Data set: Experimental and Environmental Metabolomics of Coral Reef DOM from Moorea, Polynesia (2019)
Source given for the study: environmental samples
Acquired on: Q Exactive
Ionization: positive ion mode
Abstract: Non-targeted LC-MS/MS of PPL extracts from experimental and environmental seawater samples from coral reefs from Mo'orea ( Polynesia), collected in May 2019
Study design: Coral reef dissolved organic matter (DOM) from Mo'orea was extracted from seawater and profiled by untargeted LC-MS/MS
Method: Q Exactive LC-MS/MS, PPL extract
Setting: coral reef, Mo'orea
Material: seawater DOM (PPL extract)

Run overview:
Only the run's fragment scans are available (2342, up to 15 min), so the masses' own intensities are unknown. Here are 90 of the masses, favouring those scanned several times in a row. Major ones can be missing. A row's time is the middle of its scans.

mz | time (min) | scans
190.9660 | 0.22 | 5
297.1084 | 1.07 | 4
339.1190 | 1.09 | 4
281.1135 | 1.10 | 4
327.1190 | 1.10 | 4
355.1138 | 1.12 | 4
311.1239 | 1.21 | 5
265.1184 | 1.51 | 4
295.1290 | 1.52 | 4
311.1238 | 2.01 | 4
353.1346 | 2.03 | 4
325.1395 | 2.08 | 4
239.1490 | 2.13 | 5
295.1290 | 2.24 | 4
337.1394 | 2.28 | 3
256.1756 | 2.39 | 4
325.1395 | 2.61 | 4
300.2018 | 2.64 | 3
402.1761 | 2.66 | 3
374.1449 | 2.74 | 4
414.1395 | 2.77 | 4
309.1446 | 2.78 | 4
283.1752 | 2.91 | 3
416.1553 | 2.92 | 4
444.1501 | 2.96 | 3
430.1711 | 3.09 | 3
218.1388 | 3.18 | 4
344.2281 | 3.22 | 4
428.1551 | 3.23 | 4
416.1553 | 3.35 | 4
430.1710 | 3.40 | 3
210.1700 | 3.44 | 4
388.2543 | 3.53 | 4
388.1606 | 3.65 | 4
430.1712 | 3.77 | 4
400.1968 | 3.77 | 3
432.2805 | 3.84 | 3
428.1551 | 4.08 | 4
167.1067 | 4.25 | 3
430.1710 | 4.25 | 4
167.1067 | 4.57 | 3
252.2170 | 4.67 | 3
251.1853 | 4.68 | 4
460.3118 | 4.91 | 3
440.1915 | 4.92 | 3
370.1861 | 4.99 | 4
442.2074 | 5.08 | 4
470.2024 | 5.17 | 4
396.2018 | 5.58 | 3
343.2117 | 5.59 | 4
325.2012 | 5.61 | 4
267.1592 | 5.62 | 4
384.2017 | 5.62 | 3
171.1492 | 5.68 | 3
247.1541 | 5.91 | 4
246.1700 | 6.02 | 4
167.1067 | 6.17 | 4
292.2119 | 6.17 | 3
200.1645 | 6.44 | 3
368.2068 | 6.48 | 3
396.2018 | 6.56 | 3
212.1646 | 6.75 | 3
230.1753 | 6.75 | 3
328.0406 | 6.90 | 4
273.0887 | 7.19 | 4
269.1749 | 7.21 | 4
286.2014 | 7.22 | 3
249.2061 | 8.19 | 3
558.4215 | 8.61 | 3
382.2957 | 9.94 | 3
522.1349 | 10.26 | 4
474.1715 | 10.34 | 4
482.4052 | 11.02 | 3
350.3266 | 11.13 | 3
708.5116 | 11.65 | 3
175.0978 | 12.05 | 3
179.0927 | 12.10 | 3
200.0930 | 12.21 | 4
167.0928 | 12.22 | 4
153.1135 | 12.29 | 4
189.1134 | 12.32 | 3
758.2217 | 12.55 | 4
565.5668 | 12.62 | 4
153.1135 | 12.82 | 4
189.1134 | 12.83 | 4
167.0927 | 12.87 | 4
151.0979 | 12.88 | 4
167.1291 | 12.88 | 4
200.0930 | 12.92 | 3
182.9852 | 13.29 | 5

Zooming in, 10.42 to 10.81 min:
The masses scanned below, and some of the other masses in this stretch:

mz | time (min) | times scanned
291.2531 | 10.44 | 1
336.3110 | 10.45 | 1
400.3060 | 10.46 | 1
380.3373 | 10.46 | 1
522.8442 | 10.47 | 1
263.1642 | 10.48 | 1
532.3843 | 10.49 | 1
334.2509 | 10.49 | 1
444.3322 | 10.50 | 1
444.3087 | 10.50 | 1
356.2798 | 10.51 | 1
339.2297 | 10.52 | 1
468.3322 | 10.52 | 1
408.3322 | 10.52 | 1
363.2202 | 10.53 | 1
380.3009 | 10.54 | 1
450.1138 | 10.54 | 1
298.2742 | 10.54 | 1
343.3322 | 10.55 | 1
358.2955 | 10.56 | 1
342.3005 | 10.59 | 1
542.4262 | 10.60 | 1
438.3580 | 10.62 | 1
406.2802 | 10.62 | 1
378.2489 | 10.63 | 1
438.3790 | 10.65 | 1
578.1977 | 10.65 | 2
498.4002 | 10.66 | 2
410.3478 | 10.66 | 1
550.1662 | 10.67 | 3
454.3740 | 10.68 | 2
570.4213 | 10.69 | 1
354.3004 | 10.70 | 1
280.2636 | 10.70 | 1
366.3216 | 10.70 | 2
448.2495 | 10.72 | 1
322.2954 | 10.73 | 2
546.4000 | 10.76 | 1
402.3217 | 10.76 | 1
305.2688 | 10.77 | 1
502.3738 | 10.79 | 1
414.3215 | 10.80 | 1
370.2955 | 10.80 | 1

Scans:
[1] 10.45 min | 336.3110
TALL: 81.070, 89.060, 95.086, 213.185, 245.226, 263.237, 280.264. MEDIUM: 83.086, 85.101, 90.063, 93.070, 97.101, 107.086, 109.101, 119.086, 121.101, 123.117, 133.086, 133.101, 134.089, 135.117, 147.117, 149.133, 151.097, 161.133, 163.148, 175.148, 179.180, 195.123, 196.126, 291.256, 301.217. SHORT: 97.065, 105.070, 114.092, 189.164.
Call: C18H42NO4+; most likely C18H38O4 as [M+NH4]+. No structure assigned.
Assigned peaks: 179.180 C13H23+; 175.148 C13H19+; 163.148 C12H19+; 161.133 C12H17+; 151.097 C6H15O4+ loss of C12H27N; 149.133 C11H17+; 147.117 C11H15+; 135.117 C10H15+; 133.101 C10H13+; 123.117 C9H15+; 121.101 C9H13+; 119.086 C9H11+; 109.101 C8H13+; 107.086 C8H11+; 105.070 C8H9+; 97.101 C7H13+; 97.065 C6H9O+; 95.086 C7H11+; 93.070 C7H9+; 85.101 C6H13+; 83.086 C6H11+; 81.070 C6H9+

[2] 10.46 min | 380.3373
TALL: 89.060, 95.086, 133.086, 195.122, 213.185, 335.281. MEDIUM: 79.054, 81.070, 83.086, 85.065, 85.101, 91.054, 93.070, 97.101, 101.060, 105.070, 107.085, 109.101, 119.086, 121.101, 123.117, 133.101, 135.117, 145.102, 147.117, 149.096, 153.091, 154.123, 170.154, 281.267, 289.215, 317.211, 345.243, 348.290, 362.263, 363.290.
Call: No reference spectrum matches. No confident formula. Losses from the precursor: C2H7N to 335.281. Small ions: 170.154 C10H20NO+, 154.123 C9H16NO+, 153.091 C9H13O2+, 147.117 C11H15+, 145.102 C11H13+, 135.117 C10H15+, 133.101 C10H13+, 133.086 C6H13O3+, 123.117 C9H15+, 121.101 C9H13+, 119.086 C9H11+, 109.101 C8H13+, 107.085 C8H11+, 105.070 C8H9+, 101.060 C5H9O2+, 97.101 C7H13+, 95.086 C7H11+, 93.070 C7H9+, 91.054 C7H7+, 89.060 C4H9O2+, 85.101 C6H13+, 85.065 C5H9O+, 83.086 C6H11+, 81.070 C6H9+, 79.054 C6H7+. Possible markers: 133.086 (polyethylene glycol unit), 89.060 (polyethylene glycol unit).

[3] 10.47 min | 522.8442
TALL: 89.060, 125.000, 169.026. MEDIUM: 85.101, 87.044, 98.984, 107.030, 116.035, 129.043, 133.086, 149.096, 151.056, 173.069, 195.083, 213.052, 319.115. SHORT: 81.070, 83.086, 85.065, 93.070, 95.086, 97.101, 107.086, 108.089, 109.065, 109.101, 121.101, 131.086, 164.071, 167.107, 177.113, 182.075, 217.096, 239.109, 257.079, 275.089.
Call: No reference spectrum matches. No confident formula. Small ions: 167.107 C10H15O2+, 149.096 C10H13O+, 133.086 C6H13O3+, 131.086 C10H11+, 109.065 C7H9O+, 107.086 C8H11+, 89.060 C4H9O2+, 87.044 C4H7O2+, 85.101 C6H13+. Possible markers: 133.086 (polyethylene glycol unit), 89.060 (polyethylene glycol unit).

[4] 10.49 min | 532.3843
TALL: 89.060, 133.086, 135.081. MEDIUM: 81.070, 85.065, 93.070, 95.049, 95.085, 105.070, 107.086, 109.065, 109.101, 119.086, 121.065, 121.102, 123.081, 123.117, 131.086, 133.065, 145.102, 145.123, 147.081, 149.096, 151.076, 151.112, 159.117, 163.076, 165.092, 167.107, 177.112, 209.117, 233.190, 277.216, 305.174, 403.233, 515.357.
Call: Tentatively CC(C)(C)CC(C)(C)c1ccc(OCCOCCOCCOCCOCCOCCOCCO)cc1 or a related isomer (C28H50O8, [M+NH4]+). Likely class: Benzene and substituted derivatives.
Candidates for C28H50O8 [M+NH4]+, with the chance of each: CC(C)(C)CC(C)(C)c1ccc(OCCOCCOCCOCCOCCOCCOCCO)cc1 (0.34); other (0.66)
Assigned peaks: 515.357 C28H51O8+ loss of NH3; 403.233 C20H35O8+ loss of C8H19N; 277.216 C18H29O2+; 233.190 C16H25O+; 209.117 C12H17O3+; 167.107 C10H15O2+; 165.092 C10H13O2+; 163.076 C10H11O2+; 159.117 C12H15+; 151.112 C10H15O+; 151.076 C9H11O2+; 149.096 C10H13O+; 147.081 C10H11O+; 145.123 C8H17O2+; 145.102 C11H13+; 135.081 C9H11O+; 133.065 C9H9O+; 131.086 C10H11+; 123.117 C9H15+; 123.081 C8H11O+; 121.102 C9H13+; 121.065 C8H9O+; 119.086 C9H11+; 109.101 C8H13+; 109.065 C7H9O+; 107.086 C8H11+; 105.070 C8H9+; 95.085 C7H11+; 95.049 C6H7O+; 93.070 C7H9+; 85.065 C5H9O+; 81.070 C6H9+

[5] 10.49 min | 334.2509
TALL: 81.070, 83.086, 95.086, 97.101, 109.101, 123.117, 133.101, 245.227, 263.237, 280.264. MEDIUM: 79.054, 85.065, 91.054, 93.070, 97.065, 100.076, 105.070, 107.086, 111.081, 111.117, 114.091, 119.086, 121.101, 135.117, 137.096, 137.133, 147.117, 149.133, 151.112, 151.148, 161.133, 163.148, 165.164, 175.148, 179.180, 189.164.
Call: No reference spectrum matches. No confident formula. Small ions: 165.164 C12H21+, 163.148 C12H19+, 161.133 C12H17+, 151.148 C11H19+, 151.112 C10H15O+, 149.133 C11H17+, 147.117 C11H15+, 137.133 C10H17+, 137.096 C9H13O+, 135.117 C10H15+, 133.101 C10H13+, 123.117 C9H15+, 121.101 C9H13+, 119.086 C9H11+, 114.091 C6H12NO+, 111.117 C8H15+, 111.081 C7H11O+, 109.101 C8H13+, 107.086 C8H11+, 105.070 C8H9+, 100.076 C5H10NO+, 97.101 C7H13+, 97.065 C6H9O+, 95.086 C7H11+, 93.070 C7H9+, 91.054 C7H7+, 85.065 C5H9O+, 83.086 C6H11+, 81.070 C6H9+, 79.054 C6H7+.

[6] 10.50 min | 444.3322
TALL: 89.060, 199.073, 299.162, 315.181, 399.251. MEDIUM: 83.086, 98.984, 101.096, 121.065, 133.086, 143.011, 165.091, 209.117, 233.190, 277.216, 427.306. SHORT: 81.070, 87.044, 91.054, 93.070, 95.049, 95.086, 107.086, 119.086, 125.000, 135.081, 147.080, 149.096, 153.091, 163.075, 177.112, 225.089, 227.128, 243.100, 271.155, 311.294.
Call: The ion is C24H46NO6+. Likely class: Benzene and substituted derivatives.
Assigned peaks: 427.306 C24H43O6+ loss of NH3; 315.181 C16H27O6+ loss of C8H19N; 233.190 C16H25O+; 209.117 C12H17O3+; 165.091 C10H13O2+; 147.080 C10H11O+; 121.065 C8H9O+; 101.096 C6H13O+; 93.070 C7H9+; 83.086 C6H11+

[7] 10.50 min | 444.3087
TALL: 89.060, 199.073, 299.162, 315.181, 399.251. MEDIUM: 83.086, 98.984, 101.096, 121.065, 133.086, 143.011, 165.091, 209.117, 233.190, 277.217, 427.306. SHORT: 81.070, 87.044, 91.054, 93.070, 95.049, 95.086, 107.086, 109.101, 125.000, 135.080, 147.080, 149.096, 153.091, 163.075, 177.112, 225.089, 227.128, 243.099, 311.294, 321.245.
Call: Tentative composition C20H47NO7P+. A better scan would help confirm this.
Assigned peaks: 399.251 C18H40O7P+ loss of C2H7N; 299.162 C12H28O6P+ loss of C8H19NO; 277.217 C18H29O2+; 233.190 C16H25O+; 209.117 C12H17O3+; 199.073 C6H16O5P+; 177.112 C8H17O4+; 165.091 C10H13O2+; 147.080 C10H11O+; 143.011 C2H8O5P+; 133.086 C6H13O3+; 121.065 C8H9O+; 101.096 C6H13O+; 98.984 H4O4P+; 93.070 C7H9+; 89.060 C4H9O2+; 83.086 C6H11+

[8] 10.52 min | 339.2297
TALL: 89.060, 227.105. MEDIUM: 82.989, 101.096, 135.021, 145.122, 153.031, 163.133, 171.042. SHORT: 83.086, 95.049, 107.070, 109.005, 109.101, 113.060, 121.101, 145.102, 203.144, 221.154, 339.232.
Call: Tentative composition C16H36O5P+. Likely class: Organooxygen compounds.
Assigned peaks: 339.232 C16H36O5P+ (precursor); 227.105 C8H20O5P+ loss of C8H16; 171.042 C4H12O5P+ loss of C12H24; 153.031 C4H10O4P+ loss of C12H26O; 145.122 C8H17O2+ loss of C8H19O3P; 135.021 C4H8O3P+; 113.060 C6H9O2+; 109.005 C2H6O3P+; 101.096 C6H13O+; 95.049 C6H7O+; 89.060 C4H9O2+; 83.086 C6H11+; 82.989 H4O3P+

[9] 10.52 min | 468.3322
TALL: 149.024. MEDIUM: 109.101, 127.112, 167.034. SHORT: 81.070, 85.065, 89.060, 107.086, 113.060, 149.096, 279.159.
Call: Tentative composition C26H46NO6+.
Assigned peaks: 279.159 C16H23O4+ loss of C10H23NO2; 167.034 C8H7O4+; 149.024 C8H5O3+; 127.112 C8H15O+; 109.101 C8H13+

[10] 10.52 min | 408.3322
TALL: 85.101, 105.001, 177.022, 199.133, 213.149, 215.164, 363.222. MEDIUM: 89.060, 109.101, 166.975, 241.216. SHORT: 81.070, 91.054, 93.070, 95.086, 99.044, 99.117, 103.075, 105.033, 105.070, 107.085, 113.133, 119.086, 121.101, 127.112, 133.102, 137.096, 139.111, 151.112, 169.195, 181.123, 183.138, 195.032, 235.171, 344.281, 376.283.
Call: C21H46NO6+; most likely C21H42O6 as [M+NH4]+. No structure assigned. A better scan would help confirm this.
Assigned peaks: 344.281 C19H38NO4+; 215.164 C12H23O3+; 213.149 C12H21O3+; 199.133 C11H19O3+; 183.138 C11H19O2+; 181.123 C11H17O2+; 169.195 C12H25+; 151.112 C10H15O+; 139.111 C9H15O+; 137.096 C9H13O+; 127.112 C8H15O+; 121.101 C9H13+; 119.086 C9H11+; 109.101 C8H13+; 107.085 C8H11+; 105.033 C7H5O+; 103.075 C5H11O2+; 99.117 C7H15+; 99.044 C5H7O2+; 95.086 C7H11+; 93.070 C7H9+; 91.054 C7H7+; 85.101 C6H13+; 81.070 C6H9+

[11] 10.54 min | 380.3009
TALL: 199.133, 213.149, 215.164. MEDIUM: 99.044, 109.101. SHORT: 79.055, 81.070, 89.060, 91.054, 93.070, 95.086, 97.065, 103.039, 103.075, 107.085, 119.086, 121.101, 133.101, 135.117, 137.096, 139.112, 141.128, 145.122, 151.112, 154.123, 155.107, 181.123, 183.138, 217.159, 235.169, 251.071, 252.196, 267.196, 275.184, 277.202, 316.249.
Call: C19H42NO6+; most likely C19H38O6 as [M+NH4]+. No structure assigned.

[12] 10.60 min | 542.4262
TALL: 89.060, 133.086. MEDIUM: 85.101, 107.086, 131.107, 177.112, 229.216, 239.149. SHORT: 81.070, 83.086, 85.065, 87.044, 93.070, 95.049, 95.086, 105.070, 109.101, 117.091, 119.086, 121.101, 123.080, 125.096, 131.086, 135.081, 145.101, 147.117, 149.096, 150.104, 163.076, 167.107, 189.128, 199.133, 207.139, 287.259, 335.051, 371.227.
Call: C27H60NO9+; most likely C27H56O9 as [M+NH4]+. No structure assigned. Likely class: Organooxygen compounds.
Candidates for C27H56O9 [M+NH4]+, with the chance of each: CCCCCCCCCCCOCCOCCOCCOCCOCCOCCOCCOCCO (0.52); other (0.48)
Assigned peaks: 371.227 C16H35O9+ loss of C11H25N; 239.149 C10H23O6+; 229.216 C14H29O2+; 207.139 C13H19O2+; 189.128 C13H17O+; 177.112 C8H17O4+; 163.076 C10H11O2+; 149.096 C10H13O+; 147.117 C11H15+; 133.086 C6H13O3+; 131.107 C7H15O2+; 131.086 C10H11+; 121.101 C9H13+; 119.086 C9H11+; 117.091 C6H13O2+; 107.086 C8H11+; 105.070 C8H9+; 95.086 C7H11+; 95.049 C6H7O+; 93.070 C7H9+; 89.060 C4H9O2+; 87.044 C4H7O2+; 85.101 C6H13+; 85.065 C5H9O+; 83.086 C6H11+

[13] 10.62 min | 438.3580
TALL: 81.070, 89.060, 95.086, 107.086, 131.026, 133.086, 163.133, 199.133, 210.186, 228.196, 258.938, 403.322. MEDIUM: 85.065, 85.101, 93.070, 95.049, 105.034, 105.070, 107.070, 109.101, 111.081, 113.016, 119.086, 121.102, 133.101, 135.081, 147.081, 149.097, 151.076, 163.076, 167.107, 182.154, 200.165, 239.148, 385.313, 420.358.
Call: The ion is C26H48NO4+.
Assigned peaks: 403.322 C26H43O3+ loss of H2O + NH3; 228.196 C13H26NO2+; 210.186 C13H24NO+; 200.165 C11H22NO2+; 199.133 C11H19O3+; 182.154 C11H20NO+; 167.107 C10H15O2+; 163.133 C8H19O3+; 163.076 C10H11O2+; 151.076 C9H11O2+; 149.097 C10H13O+; 147.081 C10H11O+; 135.081 C9H11O+; 133.101 C10H13+; 121.102 C9H13+; 119.086 C9H11+; 111.081 C7H11O+; 109.101 C8H13+; 107.086 C8H11+; 107.070 C4H11O3+; 105.070 C8H9+; 105.034 C7H5O+; 95.086 C7H11+; 95.049 C6H7O+; 93.070 C7H9+; 85.101 C6H13+; 85.065 C5H9O+; 81.070 C6H9+

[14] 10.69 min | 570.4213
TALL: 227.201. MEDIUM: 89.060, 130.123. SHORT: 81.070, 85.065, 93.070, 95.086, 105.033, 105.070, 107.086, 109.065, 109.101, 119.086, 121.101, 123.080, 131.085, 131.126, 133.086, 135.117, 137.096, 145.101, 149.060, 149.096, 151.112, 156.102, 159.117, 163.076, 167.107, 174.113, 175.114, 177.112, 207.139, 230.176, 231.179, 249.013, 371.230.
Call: C28H60NO10+; most likely C28H56O10 as [M+NH4]+. No structure assigned.
Candidates for C28H56O10 [M+NH4]+, with the chance of each: CCCCCCCCCCCC(=O)OCCOCCOCCOCCOCCOCCOCCOCCO (0.49); other (0.51)
Assigned peaks: 230.176 C12H24NO3+; 227.201 C14H27O2+; 133.086 C6H13O3+; 89.060 C4H9O2+

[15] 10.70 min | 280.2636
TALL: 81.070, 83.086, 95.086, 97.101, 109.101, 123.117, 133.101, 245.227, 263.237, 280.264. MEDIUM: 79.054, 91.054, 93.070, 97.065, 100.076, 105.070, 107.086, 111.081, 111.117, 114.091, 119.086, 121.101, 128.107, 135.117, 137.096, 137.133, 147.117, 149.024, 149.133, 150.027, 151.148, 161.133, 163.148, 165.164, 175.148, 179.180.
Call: The ion is C18H34NO+. Likely class: Fatty Acyls.
Assigned peaks: 280.264 C18H34NO+ (precursor); 263.237 C18H31O+ loss of NH3; 245.227 C18H29+ loss of H2O + NH3; 179.180 C13H23+ loss of C5H11NO; 165.164 C12H21+ loss of C6H13NO; 163.148 C12H19+ loss of C6H15NO; 151.148 C11H19+ loss of C7H15NO; 149.133 C11H17+ loss of C7H17NO; 147.117 C11H15+; 137.133 C10H17+ loss of C8H17NO; 137.096 C9H13O+ loss of C9H21N; 135.117 C10H15+ loss of C8H19NO; 133.101 C10H13+; 128.107 C7H14NO+ loss of C11H20; 123.117 C9H15+ loss of C9H19NO; 121.101 C9H13+ loss of C9H21NO; 119.086 C9H11+; 114.091 C6H12NO+ loss of C12H22; 111.117 C8H15+ loss of C10H19NO; 111.081 C7H11O+ loss of C11H23N; 109.101 C8H13+ loss of C10H21NO; 107.086 C8H11+ loss of C10H23NO; 105.070 C8H9+; 100.076 C5H10NO+ loss of C13H24; 97.101 C7H13+ loss of C11H21NO; 97.065 C6H9O+ loss of C12H25N; 95.086 C7H11+ loss of C11H23NO; 93.070 C7H9+ loss of C11H25NO; 91.054 C7H7+; 83.086 C6H11+ loss of C12H23NO; 81.070 C6H9+ loss of C12H25NO; 79.054 C6H7+

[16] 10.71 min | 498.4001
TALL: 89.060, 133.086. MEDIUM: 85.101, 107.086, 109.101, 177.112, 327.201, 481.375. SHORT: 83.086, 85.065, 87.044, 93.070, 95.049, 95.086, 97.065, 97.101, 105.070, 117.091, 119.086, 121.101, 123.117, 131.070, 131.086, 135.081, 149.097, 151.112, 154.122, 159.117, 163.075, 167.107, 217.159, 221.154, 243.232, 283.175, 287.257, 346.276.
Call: C25H56NO8+; most likely C25H52O8 as [M+NH4]+. No structure assigned. Likely class: Organooxygen compounds.
Candidates for C25H52O8 [M+NH4]+, with the chance of each: CCCCCCCCCCCOCCOCCOCCOCCOCCOCCOCCO (0.37); other (0.63)
Assigned peaks: 481.375 C25H53O8+ loss of NH3; 327.201 C14H31O8+ loss of C11H25N; 283.175 C12H27O7+; 243.232 C15H31O2+; 217.159 C15H21O+; 177.112 C8H17O4+; 167.107 C10H15O2+; 163.075 C10H11O2+; 159.117 C12H15+; 154.122 C9H16NO+; 151.112 C10H15O+; 149.097 C10H13O+; 135.081 C9H11O+; 133.086 C6H13O3+; 131.086 C10H11+; 131.070 C6H11O3+; 123.117 C9H15+; 121.101 C9H13+; 119.086 C9H11+; 117.091 C6H13O2+; 109.101 C8H13+; 107.086 C8H11+; 105.070 C8H9+; 97.101 C7H13+; 95.086 C7H11+; 93.070 C7H9+; 89.060 C4H9O2+; 87.044 C4H7O2+; 85.101 C6H13+; 85.065 C5H9O+; 83.086 C6H11+

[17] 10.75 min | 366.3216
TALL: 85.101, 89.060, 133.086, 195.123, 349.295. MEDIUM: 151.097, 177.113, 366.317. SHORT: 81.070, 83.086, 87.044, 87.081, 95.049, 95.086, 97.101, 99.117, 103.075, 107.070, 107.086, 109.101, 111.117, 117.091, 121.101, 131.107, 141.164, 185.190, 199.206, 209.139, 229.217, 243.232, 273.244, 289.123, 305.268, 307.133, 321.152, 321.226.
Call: C19H44NO5+; most likely C19H40O5 as [M+NH4]+. No structure assigned. Likely class: Organooxygen compounds.
Assigned peaks: 349.295 C19H41O5+ loss of NH3; 195.123 C8H19O5+ loss of C11H25N; 151.097 C6H15O4+; 107.070 C4H11O3+; 85.101 C6H13+; 83.086 C6H11+

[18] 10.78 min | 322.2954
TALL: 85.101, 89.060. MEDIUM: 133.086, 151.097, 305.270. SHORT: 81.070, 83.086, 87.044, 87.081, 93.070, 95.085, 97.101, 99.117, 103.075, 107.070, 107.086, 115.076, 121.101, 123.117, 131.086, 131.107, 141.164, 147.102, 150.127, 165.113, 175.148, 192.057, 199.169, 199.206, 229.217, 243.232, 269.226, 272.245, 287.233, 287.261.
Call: C17H40NO4+; most likely C17H36O4 as [M+NH4]+. No structure assigned. Likely class: Organooxygen compounds.
Candidates for C17H36O4 [M+NH4]+, with the chance of each: 2-[2-(2-undecoxyethoxy)ethoxy]ethanol, CCCCCCCCCCCOCCOCCOCCO (0.21); other (0.79)
Assigned peaks: 243.232 C15H31O2+; 229.217 C14H29O2+; 165.113 C7H17O4+ loss of C10H23N; 151.097 C6H15O4+ loss of C11H25N; 131.107 C7H15O2+; 107.070 C4H11O3+; 103.075 C5H11O2+; 99.117 C7H15+; 87.081 C5H11O+; 85.101 C6H13+; 83.086 C6H11+

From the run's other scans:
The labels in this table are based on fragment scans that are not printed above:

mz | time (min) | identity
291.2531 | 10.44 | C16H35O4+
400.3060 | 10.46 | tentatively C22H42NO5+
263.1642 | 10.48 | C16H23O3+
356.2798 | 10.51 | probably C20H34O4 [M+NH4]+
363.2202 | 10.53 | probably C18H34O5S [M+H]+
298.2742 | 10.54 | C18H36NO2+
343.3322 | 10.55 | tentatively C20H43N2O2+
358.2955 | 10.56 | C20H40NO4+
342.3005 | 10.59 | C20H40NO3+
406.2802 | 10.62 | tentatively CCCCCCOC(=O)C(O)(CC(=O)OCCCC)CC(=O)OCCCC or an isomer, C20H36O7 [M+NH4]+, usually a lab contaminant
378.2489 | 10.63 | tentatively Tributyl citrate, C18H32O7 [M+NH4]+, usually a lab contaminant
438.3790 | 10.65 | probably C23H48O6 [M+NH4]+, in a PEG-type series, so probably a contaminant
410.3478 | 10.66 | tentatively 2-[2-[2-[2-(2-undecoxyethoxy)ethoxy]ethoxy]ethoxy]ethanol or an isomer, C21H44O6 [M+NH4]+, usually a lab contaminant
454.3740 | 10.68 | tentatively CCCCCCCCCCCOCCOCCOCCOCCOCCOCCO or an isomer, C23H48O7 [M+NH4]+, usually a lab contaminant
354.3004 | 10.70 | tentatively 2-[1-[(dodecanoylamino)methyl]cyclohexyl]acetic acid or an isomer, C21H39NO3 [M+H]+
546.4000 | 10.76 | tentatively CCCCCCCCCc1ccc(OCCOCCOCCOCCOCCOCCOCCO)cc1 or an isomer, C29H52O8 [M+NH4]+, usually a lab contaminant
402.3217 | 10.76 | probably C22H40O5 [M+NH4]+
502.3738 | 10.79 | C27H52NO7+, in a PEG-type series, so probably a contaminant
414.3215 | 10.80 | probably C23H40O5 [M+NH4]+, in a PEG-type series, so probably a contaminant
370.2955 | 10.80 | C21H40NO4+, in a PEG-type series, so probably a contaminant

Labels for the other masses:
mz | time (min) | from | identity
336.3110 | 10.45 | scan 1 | probably C18H38O4 [M+NH4]+, in a PEG-type series, so probably a contaminant
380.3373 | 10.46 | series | likely a PEG-type polymer or detergent, in a series with steps of C2H4O
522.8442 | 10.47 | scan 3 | not assigned
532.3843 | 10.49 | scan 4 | tentatively CC(C)(C)CC(C)(C)c1ccc(OCCOCCOCCOCCOCCOCCOCCO)cc1 or an isomer, C28H50O8 [M+NH4]+, usually a lab contaminant
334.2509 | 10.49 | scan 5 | not assigned
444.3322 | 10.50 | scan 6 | C24H46NO6+
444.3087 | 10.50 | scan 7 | tentatively C20H47NO7P+
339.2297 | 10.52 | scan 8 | tentatively C16H36O5P+
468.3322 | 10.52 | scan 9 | tentatively C26H46NO6+
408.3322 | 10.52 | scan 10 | probably C21H42O6 [M+NH4]+
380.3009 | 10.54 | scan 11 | probably C19H38O6 [M+NH4]+
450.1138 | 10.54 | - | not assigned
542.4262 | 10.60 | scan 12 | probably C27H56O9 [M+NH4]+, in a PEG-type series, so probably a contaminant
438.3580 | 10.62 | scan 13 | C26H48NO4+
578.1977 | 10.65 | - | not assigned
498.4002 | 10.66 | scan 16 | probably C25H52O8 [M+NH4]+, in a PEG-type series, so probably a contaminant
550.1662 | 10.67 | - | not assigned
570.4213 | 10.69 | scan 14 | probably C28H56O10 [M+NH4]+
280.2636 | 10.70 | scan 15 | C18H34NO+
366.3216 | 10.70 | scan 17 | probably C19H40O5 [M+NH4]+, in a PEG-type series, so probably a contaminant
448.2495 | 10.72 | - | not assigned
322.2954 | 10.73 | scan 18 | probably C17H36O4 [M+NH4]+, in a PEG-type series, so probably a contaminant
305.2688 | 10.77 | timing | probably [M+H]+ of the molecule that gives 322.2954 (C17H36O4), in a PEG-type series, so probably a contaminant

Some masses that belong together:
- At 10.73 min, 2 masses probably come from one molecule, C17H36O4, in a PEG-type series, so probably a contaminant: 322.2954 [M+NH4]+ and 305.2688 [M+H]+.